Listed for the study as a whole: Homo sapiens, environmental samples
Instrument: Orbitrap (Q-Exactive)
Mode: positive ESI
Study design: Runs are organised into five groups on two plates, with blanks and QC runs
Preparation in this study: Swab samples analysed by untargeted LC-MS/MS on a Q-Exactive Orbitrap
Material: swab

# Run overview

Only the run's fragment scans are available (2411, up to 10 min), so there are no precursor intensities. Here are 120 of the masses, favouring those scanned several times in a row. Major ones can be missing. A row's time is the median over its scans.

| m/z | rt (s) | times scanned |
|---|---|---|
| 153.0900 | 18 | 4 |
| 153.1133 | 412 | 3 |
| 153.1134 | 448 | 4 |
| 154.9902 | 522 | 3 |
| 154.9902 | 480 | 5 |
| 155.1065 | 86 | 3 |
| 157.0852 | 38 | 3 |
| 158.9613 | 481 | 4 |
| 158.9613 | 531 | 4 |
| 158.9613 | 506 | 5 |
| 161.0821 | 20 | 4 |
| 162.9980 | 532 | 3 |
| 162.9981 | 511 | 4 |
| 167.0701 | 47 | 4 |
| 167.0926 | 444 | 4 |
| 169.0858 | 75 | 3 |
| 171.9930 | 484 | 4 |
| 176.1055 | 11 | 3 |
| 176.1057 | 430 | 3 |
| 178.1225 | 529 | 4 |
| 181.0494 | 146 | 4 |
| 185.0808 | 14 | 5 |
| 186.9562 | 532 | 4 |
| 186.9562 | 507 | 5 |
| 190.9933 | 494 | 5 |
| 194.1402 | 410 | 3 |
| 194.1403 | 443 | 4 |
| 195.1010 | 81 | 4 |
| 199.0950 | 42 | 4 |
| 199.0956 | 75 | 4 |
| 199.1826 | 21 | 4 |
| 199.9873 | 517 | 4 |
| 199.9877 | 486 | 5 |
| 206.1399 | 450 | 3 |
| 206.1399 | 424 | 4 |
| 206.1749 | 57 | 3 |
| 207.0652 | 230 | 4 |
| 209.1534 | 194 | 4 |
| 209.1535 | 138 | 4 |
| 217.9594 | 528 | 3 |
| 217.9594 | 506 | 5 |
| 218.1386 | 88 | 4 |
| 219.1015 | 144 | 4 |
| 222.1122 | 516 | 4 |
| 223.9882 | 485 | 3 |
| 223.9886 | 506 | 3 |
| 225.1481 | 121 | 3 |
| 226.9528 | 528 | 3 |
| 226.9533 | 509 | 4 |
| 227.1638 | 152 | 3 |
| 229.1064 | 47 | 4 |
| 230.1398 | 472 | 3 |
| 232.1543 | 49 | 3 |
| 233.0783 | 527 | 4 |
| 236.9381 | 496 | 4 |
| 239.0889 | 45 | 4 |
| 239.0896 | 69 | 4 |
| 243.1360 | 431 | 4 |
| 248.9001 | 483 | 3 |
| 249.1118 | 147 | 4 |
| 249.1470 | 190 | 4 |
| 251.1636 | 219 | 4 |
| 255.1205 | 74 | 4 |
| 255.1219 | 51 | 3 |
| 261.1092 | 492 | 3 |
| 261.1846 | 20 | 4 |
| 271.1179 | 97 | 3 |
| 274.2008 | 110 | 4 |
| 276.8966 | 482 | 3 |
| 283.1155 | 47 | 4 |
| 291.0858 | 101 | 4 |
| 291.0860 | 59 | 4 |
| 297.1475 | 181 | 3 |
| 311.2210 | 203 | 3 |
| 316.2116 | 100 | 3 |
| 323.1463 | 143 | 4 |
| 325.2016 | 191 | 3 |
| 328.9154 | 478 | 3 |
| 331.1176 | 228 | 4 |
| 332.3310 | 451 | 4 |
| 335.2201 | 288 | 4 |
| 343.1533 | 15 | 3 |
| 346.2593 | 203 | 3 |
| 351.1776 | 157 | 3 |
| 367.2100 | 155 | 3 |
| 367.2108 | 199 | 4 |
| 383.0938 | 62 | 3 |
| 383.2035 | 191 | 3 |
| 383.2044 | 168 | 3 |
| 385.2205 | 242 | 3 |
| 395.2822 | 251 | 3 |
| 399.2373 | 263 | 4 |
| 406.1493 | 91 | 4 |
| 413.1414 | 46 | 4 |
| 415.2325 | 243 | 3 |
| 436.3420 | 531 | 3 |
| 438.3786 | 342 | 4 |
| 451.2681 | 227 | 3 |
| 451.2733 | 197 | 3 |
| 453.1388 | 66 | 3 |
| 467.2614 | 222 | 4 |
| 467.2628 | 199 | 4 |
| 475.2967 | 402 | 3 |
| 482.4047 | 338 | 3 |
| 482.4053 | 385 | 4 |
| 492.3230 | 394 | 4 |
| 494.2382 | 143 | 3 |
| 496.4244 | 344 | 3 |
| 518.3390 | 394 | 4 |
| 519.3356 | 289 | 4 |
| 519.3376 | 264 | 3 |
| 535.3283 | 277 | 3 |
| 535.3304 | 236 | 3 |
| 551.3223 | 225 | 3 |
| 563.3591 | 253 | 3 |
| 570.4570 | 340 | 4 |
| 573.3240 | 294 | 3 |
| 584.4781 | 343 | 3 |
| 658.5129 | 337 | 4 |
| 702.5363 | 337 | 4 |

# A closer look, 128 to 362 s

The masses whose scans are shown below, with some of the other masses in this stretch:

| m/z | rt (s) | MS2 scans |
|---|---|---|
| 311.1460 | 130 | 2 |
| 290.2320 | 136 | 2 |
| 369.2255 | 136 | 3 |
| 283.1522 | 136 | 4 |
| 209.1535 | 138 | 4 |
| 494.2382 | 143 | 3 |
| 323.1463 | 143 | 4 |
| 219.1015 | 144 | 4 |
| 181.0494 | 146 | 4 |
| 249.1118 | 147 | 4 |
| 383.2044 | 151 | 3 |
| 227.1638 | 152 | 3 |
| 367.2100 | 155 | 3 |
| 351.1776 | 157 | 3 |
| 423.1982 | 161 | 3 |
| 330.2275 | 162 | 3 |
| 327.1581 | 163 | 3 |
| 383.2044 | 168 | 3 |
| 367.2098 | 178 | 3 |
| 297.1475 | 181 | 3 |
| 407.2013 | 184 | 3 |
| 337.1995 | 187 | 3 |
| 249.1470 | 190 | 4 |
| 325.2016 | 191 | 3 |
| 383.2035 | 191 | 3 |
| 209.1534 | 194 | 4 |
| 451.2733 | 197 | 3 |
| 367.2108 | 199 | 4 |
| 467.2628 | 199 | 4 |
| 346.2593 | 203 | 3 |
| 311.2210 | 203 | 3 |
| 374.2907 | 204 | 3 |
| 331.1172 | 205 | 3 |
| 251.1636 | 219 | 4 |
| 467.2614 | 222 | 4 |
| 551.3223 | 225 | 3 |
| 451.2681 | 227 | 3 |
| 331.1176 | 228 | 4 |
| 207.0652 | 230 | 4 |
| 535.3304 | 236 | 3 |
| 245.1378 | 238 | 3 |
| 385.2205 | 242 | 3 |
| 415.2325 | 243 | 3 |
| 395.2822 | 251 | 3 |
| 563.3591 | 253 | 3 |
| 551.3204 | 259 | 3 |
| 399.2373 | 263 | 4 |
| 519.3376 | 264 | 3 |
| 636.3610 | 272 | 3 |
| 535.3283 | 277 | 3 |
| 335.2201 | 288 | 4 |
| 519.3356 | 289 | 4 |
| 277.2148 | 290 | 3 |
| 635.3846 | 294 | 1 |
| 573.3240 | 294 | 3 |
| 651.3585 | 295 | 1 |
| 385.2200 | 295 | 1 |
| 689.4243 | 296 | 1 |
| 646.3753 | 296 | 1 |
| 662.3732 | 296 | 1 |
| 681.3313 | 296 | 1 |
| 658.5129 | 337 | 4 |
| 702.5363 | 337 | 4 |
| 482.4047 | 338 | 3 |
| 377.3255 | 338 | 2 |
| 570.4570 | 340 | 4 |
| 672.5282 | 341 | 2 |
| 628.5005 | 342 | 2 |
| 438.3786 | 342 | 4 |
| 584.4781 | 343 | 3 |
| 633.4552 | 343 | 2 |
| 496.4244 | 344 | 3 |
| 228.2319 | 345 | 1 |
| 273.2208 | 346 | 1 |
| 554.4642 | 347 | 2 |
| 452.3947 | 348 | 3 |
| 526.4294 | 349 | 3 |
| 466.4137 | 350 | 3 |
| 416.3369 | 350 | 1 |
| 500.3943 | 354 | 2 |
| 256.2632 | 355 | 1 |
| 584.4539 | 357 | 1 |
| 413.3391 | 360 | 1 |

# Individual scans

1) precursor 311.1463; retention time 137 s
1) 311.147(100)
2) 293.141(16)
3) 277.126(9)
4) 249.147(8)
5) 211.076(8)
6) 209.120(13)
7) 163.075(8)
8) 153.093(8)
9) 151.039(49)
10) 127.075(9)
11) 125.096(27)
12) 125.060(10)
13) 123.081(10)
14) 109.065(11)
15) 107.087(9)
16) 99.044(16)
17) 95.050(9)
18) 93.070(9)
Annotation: Best ion formula, uncertain: C14H24NaO6+. Another ion of the same compound would help confirm this. (p = 0.74).
Peak formulas, by exact mass: 93.070 C7H9+; 95.050 C6H7O+; 99.044 C5H7O2+; 109.065 C7H9O+; 125.060 C7H9O2+; 127.075 C7H11O2+; 151.039 C8H7O3+; 163.075 C10H11O2+; 311.147 C14H24NaO6+ (precursor)

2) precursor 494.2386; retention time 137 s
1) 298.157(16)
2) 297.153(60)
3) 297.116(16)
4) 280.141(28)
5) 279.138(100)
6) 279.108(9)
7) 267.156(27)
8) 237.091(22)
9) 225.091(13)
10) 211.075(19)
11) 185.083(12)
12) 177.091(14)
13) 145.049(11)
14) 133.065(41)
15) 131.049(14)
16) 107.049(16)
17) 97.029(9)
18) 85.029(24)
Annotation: Likely formula C25H32O9 ([M+NH4]+, ion C25H36NO9+). (p = 0.96).
Peak formulas, by exact mass: 85.029 C4H5O2+; 97.029 C5H5O2+; 107.049 C7H7O+; 131.049 C9H7O+; 133.065 C9H9O+; 145.049 C6H9O4+; 177.091 C11H13O2+; 185.083 C12H11NO+•; 211.075 C14H11O2+; 225.091 C15H13O2+; 237.091 C16H13O2+; 279.108 C11H19O8+; 297.153 C12H25O8+

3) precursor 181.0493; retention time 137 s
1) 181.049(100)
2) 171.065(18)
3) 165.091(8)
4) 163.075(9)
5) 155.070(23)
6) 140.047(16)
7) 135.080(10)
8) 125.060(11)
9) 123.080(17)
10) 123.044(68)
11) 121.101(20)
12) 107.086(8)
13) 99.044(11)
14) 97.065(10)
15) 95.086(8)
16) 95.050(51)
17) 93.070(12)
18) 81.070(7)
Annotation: [M+H-H2O]+ of C9H10O5; probably Syringic acid, COc1cc(C(=O)O)cc(OC)c1O or a near isomer. (p = 0.83).
Peak formulas, by exact mass: 81.070 C6H9+ loss of C3O4; 93.070 C7H9+ loss of C2O4; 95.050 C6H7O+ loss of C3H2O3; 97.065 C6H9O+ loss of C3O3; 99.044 C5H7O2+ loss of C4H2O2; 123.044 C7H7O2+ loss of C2H2O2; 125.060 C7H9O2+ loss of C2O2; 140.047 C7H8O3+•; 181.049 C9H9O4+ (precursor)
Candidates for C9H10O5 [M+H-H2O]+, with the chance of each: Syringic acid, COc1cc(C(=O)O)cc(OC)c1O (41%); other (59%)

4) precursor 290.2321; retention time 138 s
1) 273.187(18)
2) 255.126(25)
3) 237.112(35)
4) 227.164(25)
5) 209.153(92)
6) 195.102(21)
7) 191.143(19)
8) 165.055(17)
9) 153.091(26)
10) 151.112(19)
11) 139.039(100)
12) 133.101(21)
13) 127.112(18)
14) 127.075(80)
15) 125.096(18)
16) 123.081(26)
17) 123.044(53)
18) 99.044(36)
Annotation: Best ion formula, uncertain: C15H32NO4+. A better scan would help confirm this. (p = 0.76).
Peak formulas, by exact mass: 99.044 C5H7O2+; 123.044 C7H7O2+; 127.075 C7H11O2+; 127.112 C8H15O+; 151.112 C10H15O+; 191.143 C13H19O+; 209.153 C13H21O2+; 227.164 C13H23O3+

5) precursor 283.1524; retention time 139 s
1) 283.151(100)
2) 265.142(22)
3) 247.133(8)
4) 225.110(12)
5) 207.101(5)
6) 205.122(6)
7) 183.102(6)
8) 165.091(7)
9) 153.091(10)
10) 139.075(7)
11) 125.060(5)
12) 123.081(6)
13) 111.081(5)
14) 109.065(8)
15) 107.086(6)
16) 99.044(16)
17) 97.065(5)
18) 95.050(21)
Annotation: Mass differences fit H2O to 265.142, 2 H2O to 247.133. Fragments with one fitting formula: 125.060 C7H9O2+, 111.081 C7H11O+, 109.065 C7H9O+, 107.086 C8H11+, 99.044 C5H7O2+, 97.065 C6H9O+. Formula: undetermined. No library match.

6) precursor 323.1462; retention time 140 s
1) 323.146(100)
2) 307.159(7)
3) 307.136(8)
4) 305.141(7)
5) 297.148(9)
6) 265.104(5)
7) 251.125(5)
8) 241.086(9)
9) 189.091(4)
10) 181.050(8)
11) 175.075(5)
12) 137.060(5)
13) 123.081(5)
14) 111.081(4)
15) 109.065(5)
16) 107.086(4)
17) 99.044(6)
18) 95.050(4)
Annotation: Best ion formula, uncertain: C15H24NaO6+. (p = 0.65).
Peak formulas, by exact mass: 95.050 C6H7O+; 99.044 C5H7O2+; 107.086 C8H11+; 109.065 C7H9O+; 111.081 C7H11O+; 137.060 C8H9O2+; 175.075 C11H11O2+; 181.050 C9H9O4+; 189.091 C12H13O2+; 251.125 C12H20NaO4+ loss of C3H4O2; 265.104 C12H18NaO5+ loss of C3H6O; 323.146 C15H24NaO6+ (precursor)

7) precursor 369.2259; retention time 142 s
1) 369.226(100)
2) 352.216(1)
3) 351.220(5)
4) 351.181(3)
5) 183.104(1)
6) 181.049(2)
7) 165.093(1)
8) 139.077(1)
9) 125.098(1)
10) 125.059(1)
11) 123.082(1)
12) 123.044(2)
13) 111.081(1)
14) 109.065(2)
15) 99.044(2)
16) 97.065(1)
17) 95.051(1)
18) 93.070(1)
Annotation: Fragments with one fitting formula: 125.059 C7H9O2+, 123.044 C7H7O2+, 111.081 C7H11O+, 109.065 C7H9O+, 99.044 C5H7O2+, 97.065 C6H9O+, 93.070 C7H9+. Formula: undetermined. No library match.

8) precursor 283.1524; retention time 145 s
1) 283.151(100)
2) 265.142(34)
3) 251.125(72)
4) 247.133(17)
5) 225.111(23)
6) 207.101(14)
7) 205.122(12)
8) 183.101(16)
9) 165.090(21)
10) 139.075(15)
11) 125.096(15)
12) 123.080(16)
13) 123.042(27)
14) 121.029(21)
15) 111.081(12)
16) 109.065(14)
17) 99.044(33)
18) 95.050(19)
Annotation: Mass differences fit H2O to 265.142, 2 H2O to 247.133. Fragments with one fitting formula: 111.081 C7H11O+, 109.065 C7H9O+, 99.044 C5H7O2+, 95.050 C6H7O+. Formula: undetermined. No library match.

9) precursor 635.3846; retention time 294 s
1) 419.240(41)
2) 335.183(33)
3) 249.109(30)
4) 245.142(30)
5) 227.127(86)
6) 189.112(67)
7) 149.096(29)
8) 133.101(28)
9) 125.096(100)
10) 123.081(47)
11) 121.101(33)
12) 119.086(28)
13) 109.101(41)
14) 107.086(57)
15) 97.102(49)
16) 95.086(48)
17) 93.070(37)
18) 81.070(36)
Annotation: Fragments with one fitting formula: 119.086 C9H11+, 109.101 C8H13+, 107.086 C8H11+, 97.102 C7H13+, 95.086 C7H11+, 93.070 C7H9+, 81.070 C6H9+. Formula: undetermined. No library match.

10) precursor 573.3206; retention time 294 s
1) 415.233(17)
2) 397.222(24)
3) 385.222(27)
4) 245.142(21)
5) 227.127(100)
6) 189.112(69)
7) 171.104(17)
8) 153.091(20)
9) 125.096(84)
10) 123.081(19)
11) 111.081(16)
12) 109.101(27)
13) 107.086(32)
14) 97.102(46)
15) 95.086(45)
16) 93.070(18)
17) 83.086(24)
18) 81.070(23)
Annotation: Fragments with one fitting formula: 111.081 C7H11O+, 109.101 C8H13+, 107.086 C8H11+, 97.102 C7H13+, 95.086 C7H11+, 93.070 C7H9+, 83.086 C6H11+, 81.070 C6H9+. Formula: undetermined. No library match.

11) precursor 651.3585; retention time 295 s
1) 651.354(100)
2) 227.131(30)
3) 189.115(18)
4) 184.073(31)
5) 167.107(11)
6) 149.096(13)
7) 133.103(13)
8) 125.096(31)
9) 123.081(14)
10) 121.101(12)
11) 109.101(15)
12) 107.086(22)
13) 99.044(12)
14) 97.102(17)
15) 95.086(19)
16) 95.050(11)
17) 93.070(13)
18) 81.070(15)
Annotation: Fragments with one fitting formula: 109.101 C8H13+, 107.086 C8H11+, 99.044 C5H7O2+, 97.102 C7H13+, 95.086 C7H11+, 95.050 C6H7O+, 93.070 C7H9+, 81.070 C6H9+. Formula: undetermined. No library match.

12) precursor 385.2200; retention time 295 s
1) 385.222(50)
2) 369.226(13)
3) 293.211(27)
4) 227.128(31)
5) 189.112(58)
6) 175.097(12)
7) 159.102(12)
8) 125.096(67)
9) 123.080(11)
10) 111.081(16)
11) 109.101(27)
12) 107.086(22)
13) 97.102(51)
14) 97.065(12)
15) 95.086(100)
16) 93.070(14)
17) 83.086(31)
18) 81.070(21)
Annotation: Best ion formula, uncertain: C20H33O7+. A better scan would help confirm this. (p = 0.65).
Peak formulas, by exact mass: 81.070 C6H9+; 83.086 C6H11+; 93.070 C7H9+; 95.086 C7H11+; 97.065 C6H9O+; 97.102 C7H13+; 107.086 C8H11+; 109.101 C8H13+; 111.081 C7H11O+; 159.102 C8H15O3+; 175.097 C8H15O4+; 189.112 C9H17O4+; 227.128 C12H19O4+; 293.211 C18H29O3+ loss of C2H4O4; 385.222 C20H33O7+ (precursor)

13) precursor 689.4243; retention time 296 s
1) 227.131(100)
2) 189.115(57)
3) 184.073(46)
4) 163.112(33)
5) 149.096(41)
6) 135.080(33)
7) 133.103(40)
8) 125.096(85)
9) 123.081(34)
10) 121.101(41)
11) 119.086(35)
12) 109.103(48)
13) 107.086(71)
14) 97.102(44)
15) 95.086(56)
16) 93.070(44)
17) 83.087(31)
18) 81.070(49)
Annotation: Fragments with one fitting formula: 163.112 C11H15O+, 119.086 C9H11+, 107.086 C8H11+, 97.102 C7H13+, 95.086 C7H11+, 93.070 C7H9+, 81.070 C6H9+. Formula: undetermined. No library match.

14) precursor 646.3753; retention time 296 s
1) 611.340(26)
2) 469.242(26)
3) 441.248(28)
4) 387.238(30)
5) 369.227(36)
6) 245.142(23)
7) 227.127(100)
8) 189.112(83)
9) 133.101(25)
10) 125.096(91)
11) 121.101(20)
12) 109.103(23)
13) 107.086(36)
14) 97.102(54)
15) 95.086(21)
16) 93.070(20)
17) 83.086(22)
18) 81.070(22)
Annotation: Mass differences fit H2O + NH3 to 611.340. Fragments with one fitting formula: 107.086 C8H11+, 97.102 C7H13+, 95.086 C7H11+, 93.070 C7H9+, 83.086 C6H11+, 81.070 C6H9+. Formula: undetermined. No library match.

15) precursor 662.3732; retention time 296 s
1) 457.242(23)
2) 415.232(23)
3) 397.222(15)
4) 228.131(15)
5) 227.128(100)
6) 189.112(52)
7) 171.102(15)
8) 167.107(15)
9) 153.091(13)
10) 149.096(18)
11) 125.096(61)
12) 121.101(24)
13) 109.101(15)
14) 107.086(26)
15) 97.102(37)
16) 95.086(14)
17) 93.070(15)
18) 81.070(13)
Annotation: Best ion formula, uncertain: C32H56NO13+. A better scan would help confirm this. (p = 0.71).
Peak formulas, by exact mass: 81.070 C6H9+; 93.070 C7H9+; 95.086 C7H11+; 97.102 C7H13+; 107.086 C8H11+; 109.101 C8H13+; 167.107 C10H15O2+; 171.102 C9H15O3+; 189.112 C9H17O4+; 227.128 C12H19O4+; 397.222 C21H33O7+; 415.232 C21H35O8+; 457.242 C23H37O9+

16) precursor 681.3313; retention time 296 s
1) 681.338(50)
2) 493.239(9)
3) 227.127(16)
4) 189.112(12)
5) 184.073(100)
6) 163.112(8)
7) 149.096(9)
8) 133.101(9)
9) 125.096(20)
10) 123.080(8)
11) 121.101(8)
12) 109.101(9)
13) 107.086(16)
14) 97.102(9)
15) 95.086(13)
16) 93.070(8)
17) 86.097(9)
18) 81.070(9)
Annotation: Fragments with one fitting formula: 163.112 C11H15O+, 109.101 C8H13+, 107.086 C8H11+, 97.102 C7H13+, 95.086 C7H11+, 93.070 C7H9+, 86.097 C5H12N+, 81.070 C6H9+. Formula: undetermined. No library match.

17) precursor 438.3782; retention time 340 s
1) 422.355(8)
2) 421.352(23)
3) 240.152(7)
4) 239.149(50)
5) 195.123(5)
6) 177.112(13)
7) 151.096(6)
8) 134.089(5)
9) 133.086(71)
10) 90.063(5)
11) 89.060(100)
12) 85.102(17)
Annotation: Likely formula C23H48O6 ([M+NH4]+, ion C23H52NO6+). (p = 0.99). Class: Organooxygen compounds.
Peak formulas, by exact mass: 85.102 C6H13+; 151.096 C6H15O4+; 195.123 C8H19O5+; 239.149 C10H23O6+; 421.352 C23H49O6+ loss of NH3

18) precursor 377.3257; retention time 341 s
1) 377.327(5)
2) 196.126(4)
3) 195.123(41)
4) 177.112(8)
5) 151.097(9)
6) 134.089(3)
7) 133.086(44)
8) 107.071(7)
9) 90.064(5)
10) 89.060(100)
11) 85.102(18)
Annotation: Likely formula C21H44O5 ([M+H]+, ion C21H45O5+). (p = 1.00). Class: Organooxygen compounds.
Peak formulas, by exact mass: 85.102 C6H13+; 107.071 C4H11O3+; 151.097 C6H15O4+; 195.123 C8H19O5+; 377.327 C21H45O5+ (precursor)
Candidates for C21H44O5 [M+H]+, with the chance of each: 2-[2-[2-(2-tridecoxyethoxy)ethoxy]ethoxy]ethanol, CCCCCCCCCCCCCOCCOCCOCCOCCO (43%); 2-[2-[2-[2-(11-methyldodecoxy)ethoxy]ethoxy]ethoxy]ethanol, CC(C)CCCCCCCCCCOCCOCCOCCOCCO (5%); other (52%)

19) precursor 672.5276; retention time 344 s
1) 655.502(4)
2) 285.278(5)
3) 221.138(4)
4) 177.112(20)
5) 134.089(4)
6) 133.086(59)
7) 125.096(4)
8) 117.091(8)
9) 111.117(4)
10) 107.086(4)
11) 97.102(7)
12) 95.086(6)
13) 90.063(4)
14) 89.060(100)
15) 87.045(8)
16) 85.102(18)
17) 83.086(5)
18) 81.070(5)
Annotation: Likely formula C34H70O11 ([M+NH4]+, ion C34H74NO11+). (p = 0.99). Class: Organooxygen compounds.
Peak formulas, by exact mass: 81.070 C6H9+; 83.086 C6H11+; 85.102 C6H13+; 87.045 C4H7O2+; 89.060 C4H9O2+; 95.086 C7H11+; 97.102 C7H13+; 107.086 C8H11+; 111.117 C8H15+; 117.091 C6H13O2+; 177.112 C8H17O4+; 285.278 C18H37O2+
Candidates for C34H70O11 [M+NH4]+, with the chance of each: CCCCCCCCCCCCCCOCCOCCOCCOCCOCCOCCOCCOCCOCCOCCO (50%); other (50%)

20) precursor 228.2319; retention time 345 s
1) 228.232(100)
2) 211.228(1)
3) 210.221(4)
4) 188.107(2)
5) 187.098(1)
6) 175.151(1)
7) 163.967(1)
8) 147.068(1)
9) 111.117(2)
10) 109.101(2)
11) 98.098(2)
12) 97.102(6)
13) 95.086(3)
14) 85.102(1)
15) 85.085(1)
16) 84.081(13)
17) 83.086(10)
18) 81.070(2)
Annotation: Likely formula C14H29NO ([M+H]+, ion C14H30NO+). (p = 0.98).
Peak formulas, by exact mass: 81.070 C6H9+; 83.086 C6H11+; 84.081 C5H10N+; 85.102 C6H13+; 95.086 C7H11+; 97.102 C7H13+; 109.101 C8H13+; 111.117 C8H15+; 210.221 C14H28N+ loss of H2O; 228.232 C14H30NO+ (precursor)
Candidates for C14H29NO [M+H]+, with the chance of each: N-tetradecylidenehydroxylamine, CCCCCCCCCCCCCC=NO (19%); other (81%)

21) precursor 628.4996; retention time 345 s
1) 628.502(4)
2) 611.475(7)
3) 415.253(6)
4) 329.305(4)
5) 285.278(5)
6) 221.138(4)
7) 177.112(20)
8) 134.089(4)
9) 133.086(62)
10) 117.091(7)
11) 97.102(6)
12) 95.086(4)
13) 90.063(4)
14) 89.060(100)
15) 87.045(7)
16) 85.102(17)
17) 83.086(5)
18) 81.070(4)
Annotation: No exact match. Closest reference: Polidocanol, CCCCCCCCCCCCOCCOCCOCCOCCOCCOCCOCCOCCOCCO ([M+NH4]+ 600.4681), shifted by +28.0313 (+C2H4). So [M+NH4]+ of C32H66O10. Most simply C2H4 more (chain two carbons longer, or two methyls), position undetermined. The scaffold is a hypothesis.
Peak formulas, by exact mass: 83.086 C6H11+; 85.102 C6H13+; 87.045 C4H7O2+; 89.060 C4H9O2+; 97.102 C7H13+; 117.091 C6H13O2+; 177.112 C8H17O4+; 221.138 C10H21O5+; 285.278 C18H37O2+; 329.305 C20H41O3+; 415.253 C18H39O10+; 611.475 C32H67O10+ loss of NH3; 628.502 C32H70NO10+ (precursor)

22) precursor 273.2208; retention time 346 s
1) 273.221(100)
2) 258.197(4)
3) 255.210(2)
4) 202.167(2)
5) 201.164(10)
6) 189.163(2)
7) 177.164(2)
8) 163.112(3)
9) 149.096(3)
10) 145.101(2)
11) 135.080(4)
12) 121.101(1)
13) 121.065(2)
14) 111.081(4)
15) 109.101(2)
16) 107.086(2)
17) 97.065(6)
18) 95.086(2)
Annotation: Likely formula C19H28O ([M+H]+, ion C19H29O+). (p = 0.91).
Peak formulas, by exact mass: 95.086 C7H11+; 97.065 C6H9O+; 107.086 C8H11+; 109.101 C8H13+; 111.081 C7H11O+; 121.065 C8H9O+; 145.101 C11H13+; 163.112 C11H15O+; 177.164 C13H21+ loss of C6H8O; 189.163 C14H21+ loss of C5H8O; 201.164 C15H21+ loss of C4H8O; 255.210 C19H27+ loss of H2O; 258.197 C18H26O+•; 273.221 C19H29O+ (precursor)

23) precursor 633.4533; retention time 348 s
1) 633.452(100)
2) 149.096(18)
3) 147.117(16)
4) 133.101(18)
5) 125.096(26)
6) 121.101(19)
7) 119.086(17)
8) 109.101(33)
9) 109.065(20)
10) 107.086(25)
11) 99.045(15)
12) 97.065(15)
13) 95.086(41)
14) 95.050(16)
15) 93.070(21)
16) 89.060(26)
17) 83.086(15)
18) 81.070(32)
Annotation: Appears at about the same time as scan 21, and together they fit one molecule, C32H66O10, as [M+NH4]+ there and [M+Na]+ here. So this ion is probably C32H66NaO10+.
Peak formulas, by exact mass: 81.070 C6H9+; 83.086 C6H11+; 89.060 C4H9O2+; 93.070 C7H9+; 95.050 C6H7O+; 95.086 C7H11+; 97.065 C6H9O+; 99.045 C5H7O2+; 107.086 C8H11+; 109.065 C7H9O+; 109.101 C8H13+; 119.086 C9H11+; 147.117 C11H15+; 633.452 C32H66NaO10+ (precursor)

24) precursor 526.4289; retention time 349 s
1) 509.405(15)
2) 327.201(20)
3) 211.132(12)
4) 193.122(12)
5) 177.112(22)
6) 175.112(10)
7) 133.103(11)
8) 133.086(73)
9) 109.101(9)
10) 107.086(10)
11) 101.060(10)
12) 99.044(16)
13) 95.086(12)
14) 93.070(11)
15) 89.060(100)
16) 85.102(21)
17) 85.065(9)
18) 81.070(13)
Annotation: Likely formula C27H56O8 ([M+NH4]+, ion C27H60NO8+). (p = 0.90). Class: Organooxygen compounds.
Peak formulas, by exact mass: 81.070 C6H9+; 85.065 C5H9O+; 85.102 C6H13+; 93.070 C7H9+; 95.086 C7H11+; 99.044 C5H7O2+; 101.060 C5H9O2+; 107.086 C8H11+; 109.101 C8H13+; 175.112 C12H15O+; 193.122 C12H17O2+; 211.132 C12H19O3+; 327.201 C14H31O8+; 509.405 C27H57O8+ loss of NH3

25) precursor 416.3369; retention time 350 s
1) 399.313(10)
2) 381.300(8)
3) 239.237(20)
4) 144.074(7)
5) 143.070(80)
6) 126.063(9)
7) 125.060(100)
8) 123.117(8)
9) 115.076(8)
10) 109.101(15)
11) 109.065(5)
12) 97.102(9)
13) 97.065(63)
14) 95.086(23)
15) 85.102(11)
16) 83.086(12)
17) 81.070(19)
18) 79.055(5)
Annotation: Composition C23H46NO5+; not identified further. (p = 1.00). Class: Fatty Acyls.
Peak formulas, by exact mass: 79.055 C6H7+; 81.070 C6H9+; 83.086 C6H11+; 85.102 C6H13+; 95.086 C7H11+; 97.065 C6H9O+; 97.102 C7H13+; 109.065 C7H9O+; 109.101 C8H13+; 115.076 C6H11O2+; 123.117 C9H15+; 125.060 C7H9O2+; 143.070 C7H11O3+; 239.237 C16H31O+; 381.300 C23H41O4+ loss of H2O + NH3

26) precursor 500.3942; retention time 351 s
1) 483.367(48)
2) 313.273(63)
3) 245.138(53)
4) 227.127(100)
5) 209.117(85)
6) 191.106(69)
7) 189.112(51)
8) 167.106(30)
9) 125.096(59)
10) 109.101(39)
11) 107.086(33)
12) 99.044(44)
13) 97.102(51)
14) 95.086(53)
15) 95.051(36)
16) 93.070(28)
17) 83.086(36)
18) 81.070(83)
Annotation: Best ion formula, uncertain: C28H54NO6+. (p = 0.81).
Peak formulas, by exact mass: 81.070 C6H9+; 83.086 C6H11+; 93.070 C7H9+; 95.086 C7H11+; 97.102 C7H13+; 99.044 C5H7O2+; 107.086 C8H11+; 109.101 C8H13+; 167.106 C10H15O2+; 189.112 C9H17O4+; 191.106 C12H15O2+; 209.117 C12H17O3+; 227.127 C12H19O4+; 245.138 C12H21O5+; 313.273 C19H37O3+; 483.367 C28H51O6+ loss of NH3

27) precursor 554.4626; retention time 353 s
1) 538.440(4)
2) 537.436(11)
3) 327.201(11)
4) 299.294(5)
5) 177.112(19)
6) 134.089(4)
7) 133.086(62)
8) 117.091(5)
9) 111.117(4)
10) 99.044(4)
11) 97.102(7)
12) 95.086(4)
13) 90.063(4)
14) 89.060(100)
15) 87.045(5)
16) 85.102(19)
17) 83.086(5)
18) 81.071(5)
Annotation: Likely formula C29H60O8 ([M+NH4]+, ion C29H64NO8+). (p = 0.98). Class: Organooxygen compounds.
Peak formulas, by exact mass: 81.071 C6H9+; 83.086 C6H11+; 85.102 C6H13+; 87.045 C4H7O2+; 97.102 C7H13+; 99.044 C5H7O2+; 111.117 C8H15+; 117.091 C6H13O2+; 299.294 C19H39O2+; 327.201 C14H31O8+; 537.436 C29H61O8+ loss of NH3
Candidates for C29H60O8 [M+NH4]+, with the chance of each: CCCCCCCCCCCCCCCOCCOCCOCCOCCOCCOCCOCCO (48%); other (52%)

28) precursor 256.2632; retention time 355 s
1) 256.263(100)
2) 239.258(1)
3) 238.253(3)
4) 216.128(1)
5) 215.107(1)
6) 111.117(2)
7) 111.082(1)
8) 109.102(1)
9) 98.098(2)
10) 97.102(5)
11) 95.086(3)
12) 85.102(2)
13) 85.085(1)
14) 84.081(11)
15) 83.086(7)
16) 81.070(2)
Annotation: Likely formula C16H33NO ([M+H]+, ion C16H34NO+). (p = 0.94).
Peak formulas, by exact mass: 81.070 C6H9+; 83.086 C6H11+; 84.081 C5H10N+; 85.102 C6H13+; 95.086 C7H11+; 97.102 C7H13+; 109.102 C8H13+; 111.117 C8H15+; 238.253 C16H32N+ loss of H2O; 256.263 C16H34NO+ (precursor)

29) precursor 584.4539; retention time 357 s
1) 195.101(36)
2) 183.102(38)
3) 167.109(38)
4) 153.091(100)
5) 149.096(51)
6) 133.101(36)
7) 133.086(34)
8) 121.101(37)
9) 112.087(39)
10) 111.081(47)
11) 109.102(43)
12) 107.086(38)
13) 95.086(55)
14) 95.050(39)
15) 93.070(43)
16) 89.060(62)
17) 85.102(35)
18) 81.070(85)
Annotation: Composition C33H62NO7+; not identified further. (p = 0.93).
Peak formulas, by exact mass: 81.070 C6H9+; 85.102 C6H13+; 93.070 C7H9+; 95.050 C6H7O+; 95.086 C7H11+; 107.086 C8H11+; 109.102 C8H13+; 111.081 C7H11O+; 183.102 C10H15O3+; 195.101 C11H15O3+

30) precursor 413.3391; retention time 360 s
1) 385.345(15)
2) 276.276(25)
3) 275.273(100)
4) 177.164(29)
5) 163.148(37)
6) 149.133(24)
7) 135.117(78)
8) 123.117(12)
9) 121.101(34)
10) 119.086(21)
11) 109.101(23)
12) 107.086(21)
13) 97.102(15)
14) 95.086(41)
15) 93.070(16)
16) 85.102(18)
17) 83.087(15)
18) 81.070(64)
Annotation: Composition C28H45O2+; not identified further. (p = 0.96).
Peak formulas, by exact mass: 81.070 C6H9+; 85.102 C6H13+; 93.070 C7H9+; 95.086 C7H11+; 97.102 C7H13+; 107.086 C8H11+; 109.101 C8H13+; 119.086 C9H11+; 123.117 C9H15+; 135.117 C10H15+; 149.133 C11H17+; 163.148 C12H19+; 177.164 C13H21+; 275.273 C20H35+; 385.345 C27H45O+ loss of CO

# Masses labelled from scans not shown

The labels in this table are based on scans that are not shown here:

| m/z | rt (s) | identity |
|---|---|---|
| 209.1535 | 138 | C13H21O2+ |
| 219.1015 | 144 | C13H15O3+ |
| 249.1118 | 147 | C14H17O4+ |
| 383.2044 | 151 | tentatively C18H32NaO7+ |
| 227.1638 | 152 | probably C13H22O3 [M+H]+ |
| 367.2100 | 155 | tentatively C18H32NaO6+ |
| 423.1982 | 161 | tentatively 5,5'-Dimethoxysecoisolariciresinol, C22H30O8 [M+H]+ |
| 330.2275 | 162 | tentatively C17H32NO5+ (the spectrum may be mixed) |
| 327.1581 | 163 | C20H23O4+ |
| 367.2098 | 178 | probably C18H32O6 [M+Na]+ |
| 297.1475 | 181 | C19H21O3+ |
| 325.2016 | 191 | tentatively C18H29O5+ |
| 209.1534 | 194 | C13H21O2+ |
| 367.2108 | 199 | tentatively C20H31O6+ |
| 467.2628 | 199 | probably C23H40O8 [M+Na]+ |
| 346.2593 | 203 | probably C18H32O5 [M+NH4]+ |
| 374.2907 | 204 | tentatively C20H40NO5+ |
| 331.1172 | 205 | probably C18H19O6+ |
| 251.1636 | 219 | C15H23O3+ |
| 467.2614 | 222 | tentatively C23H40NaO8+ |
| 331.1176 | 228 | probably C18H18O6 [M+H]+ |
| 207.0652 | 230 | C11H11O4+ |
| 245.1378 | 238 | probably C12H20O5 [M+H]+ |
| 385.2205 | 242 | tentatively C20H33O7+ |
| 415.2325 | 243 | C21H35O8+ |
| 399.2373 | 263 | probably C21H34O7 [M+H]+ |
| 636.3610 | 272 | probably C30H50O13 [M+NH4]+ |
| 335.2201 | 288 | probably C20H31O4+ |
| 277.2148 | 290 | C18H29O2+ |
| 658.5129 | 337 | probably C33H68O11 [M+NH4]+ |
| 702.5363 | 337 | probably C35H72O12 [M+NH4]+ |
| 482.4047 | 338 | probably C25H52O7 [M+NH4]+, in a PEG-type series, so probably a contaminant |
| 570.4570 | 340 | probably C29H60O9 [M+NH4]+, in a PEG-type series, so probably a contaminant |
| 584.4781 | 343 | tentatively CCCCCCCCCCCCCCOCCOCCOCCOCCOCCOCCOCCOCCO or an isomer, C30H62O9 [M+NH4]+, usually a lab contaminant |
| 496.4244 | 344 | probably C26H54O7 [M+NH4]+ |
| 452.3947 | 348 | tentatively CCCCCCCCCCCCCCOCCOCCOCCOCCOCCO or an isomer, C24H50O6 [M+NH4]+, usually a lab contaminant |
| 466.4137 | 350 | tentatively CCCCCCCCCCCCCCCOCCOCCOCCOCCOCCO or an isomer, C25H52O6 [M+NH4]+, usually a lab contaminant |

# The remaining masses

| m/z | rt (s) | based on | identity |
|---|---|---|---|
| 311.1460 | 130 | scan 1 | tentatively C14H24NaO6+ |
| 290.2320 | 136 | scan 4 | tentatively C15H32NO4+ |
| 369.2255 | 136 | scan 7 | unlabelled |
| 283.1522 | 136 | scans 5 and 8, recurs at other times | unlabelled (perhaps background, or a peak's tail) |
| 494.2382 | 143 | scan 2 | probably C25H32O9 [M+NH4]+ |
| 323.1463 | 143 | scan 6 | tentatively C15H24NaO6+ |
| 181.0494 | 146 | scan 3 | likely Syringic acid or an isomer, C9H10O5 [M+H-H2O]+ |
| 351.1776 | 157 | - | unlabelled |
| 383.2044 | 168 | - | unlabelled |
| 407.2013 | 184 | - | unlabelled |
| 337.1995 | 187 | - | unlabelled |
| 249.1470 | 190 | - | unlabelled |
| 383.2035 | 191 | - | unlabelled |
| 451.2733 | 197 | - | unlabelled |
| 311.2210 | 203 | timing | probably [M+H-H2O]+ of the molecule that gives 346.2593 (C18H32O5) |
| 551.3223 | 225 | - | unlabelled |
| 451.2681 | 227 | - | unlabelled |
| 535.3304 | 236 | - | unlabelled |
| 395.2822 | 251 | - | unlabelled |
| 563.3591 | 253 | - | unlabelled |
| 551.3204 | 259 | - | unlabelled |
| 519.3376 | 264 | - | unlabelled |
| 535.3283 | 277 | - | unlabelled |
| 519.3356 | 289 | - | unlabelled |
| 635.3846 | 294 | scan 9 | unlabelled |
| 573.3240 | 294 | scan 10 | unlabelled |
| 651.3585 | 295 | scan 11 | unlabelled |
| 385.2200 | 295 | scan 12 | tentatively C20H33O7+ |
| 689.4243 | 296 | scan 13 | unlabelled |
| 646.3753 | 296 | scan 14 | unlabelled |
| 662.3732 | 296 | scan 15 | tentatively C32H56NO13+ |
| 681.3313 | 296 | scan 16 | unlabelled |
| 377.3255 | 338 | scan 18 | probably C21H44O5 [M+H]+, in a PEG-type series, so probably a contaminant |
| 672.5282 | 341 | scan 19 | probably C34H70O11 [M+NH4]+ |
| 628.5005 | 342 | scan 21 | probably C32H66O10 [M+NH4]+ |
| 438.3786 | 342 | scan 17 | probably C23H48O6 [M+NH4]+, in a PEG-type series, so probably a contaminant |
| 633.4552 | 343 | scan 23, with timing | probably [M+Na]+ of the molecule that gives 628.5005 (C32H66O10) |
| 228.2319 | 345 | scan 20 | probably C14H29NO [M+H]+ |
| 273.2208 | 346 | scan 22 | probably C19H28O [M+H]+ |
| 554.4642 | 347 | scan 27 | probably C29H60O8 [M+NH4]+, in a PEG-type series, so probably a contaminant |
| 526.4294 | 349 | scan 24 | probably C27H56O8 [M+NH4]+, in a PEG-type series, so probably a contaminant |
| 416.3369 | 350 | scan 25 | C23H46NO5+ |
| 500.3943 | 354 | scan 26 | tentatively C28H54NO6+ |
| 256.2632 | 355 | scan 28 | probably C16H33NO [M+H]+ |
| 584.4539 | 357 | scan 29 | C33H62NO7+ |
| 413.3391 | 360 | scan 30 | C28H45O2+ |

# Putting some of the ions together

- At 203 s, 2 masses probably come from one molecule, C18H32O5: 346.2593 [M+NH4]+ and 311.2210 [M+H-H2O]+.
- At 342 s, 2 masses probably come from one molecule, C32H66O10: 628.5005 [M+NH4]+ and 633.4552 [M+Na]+.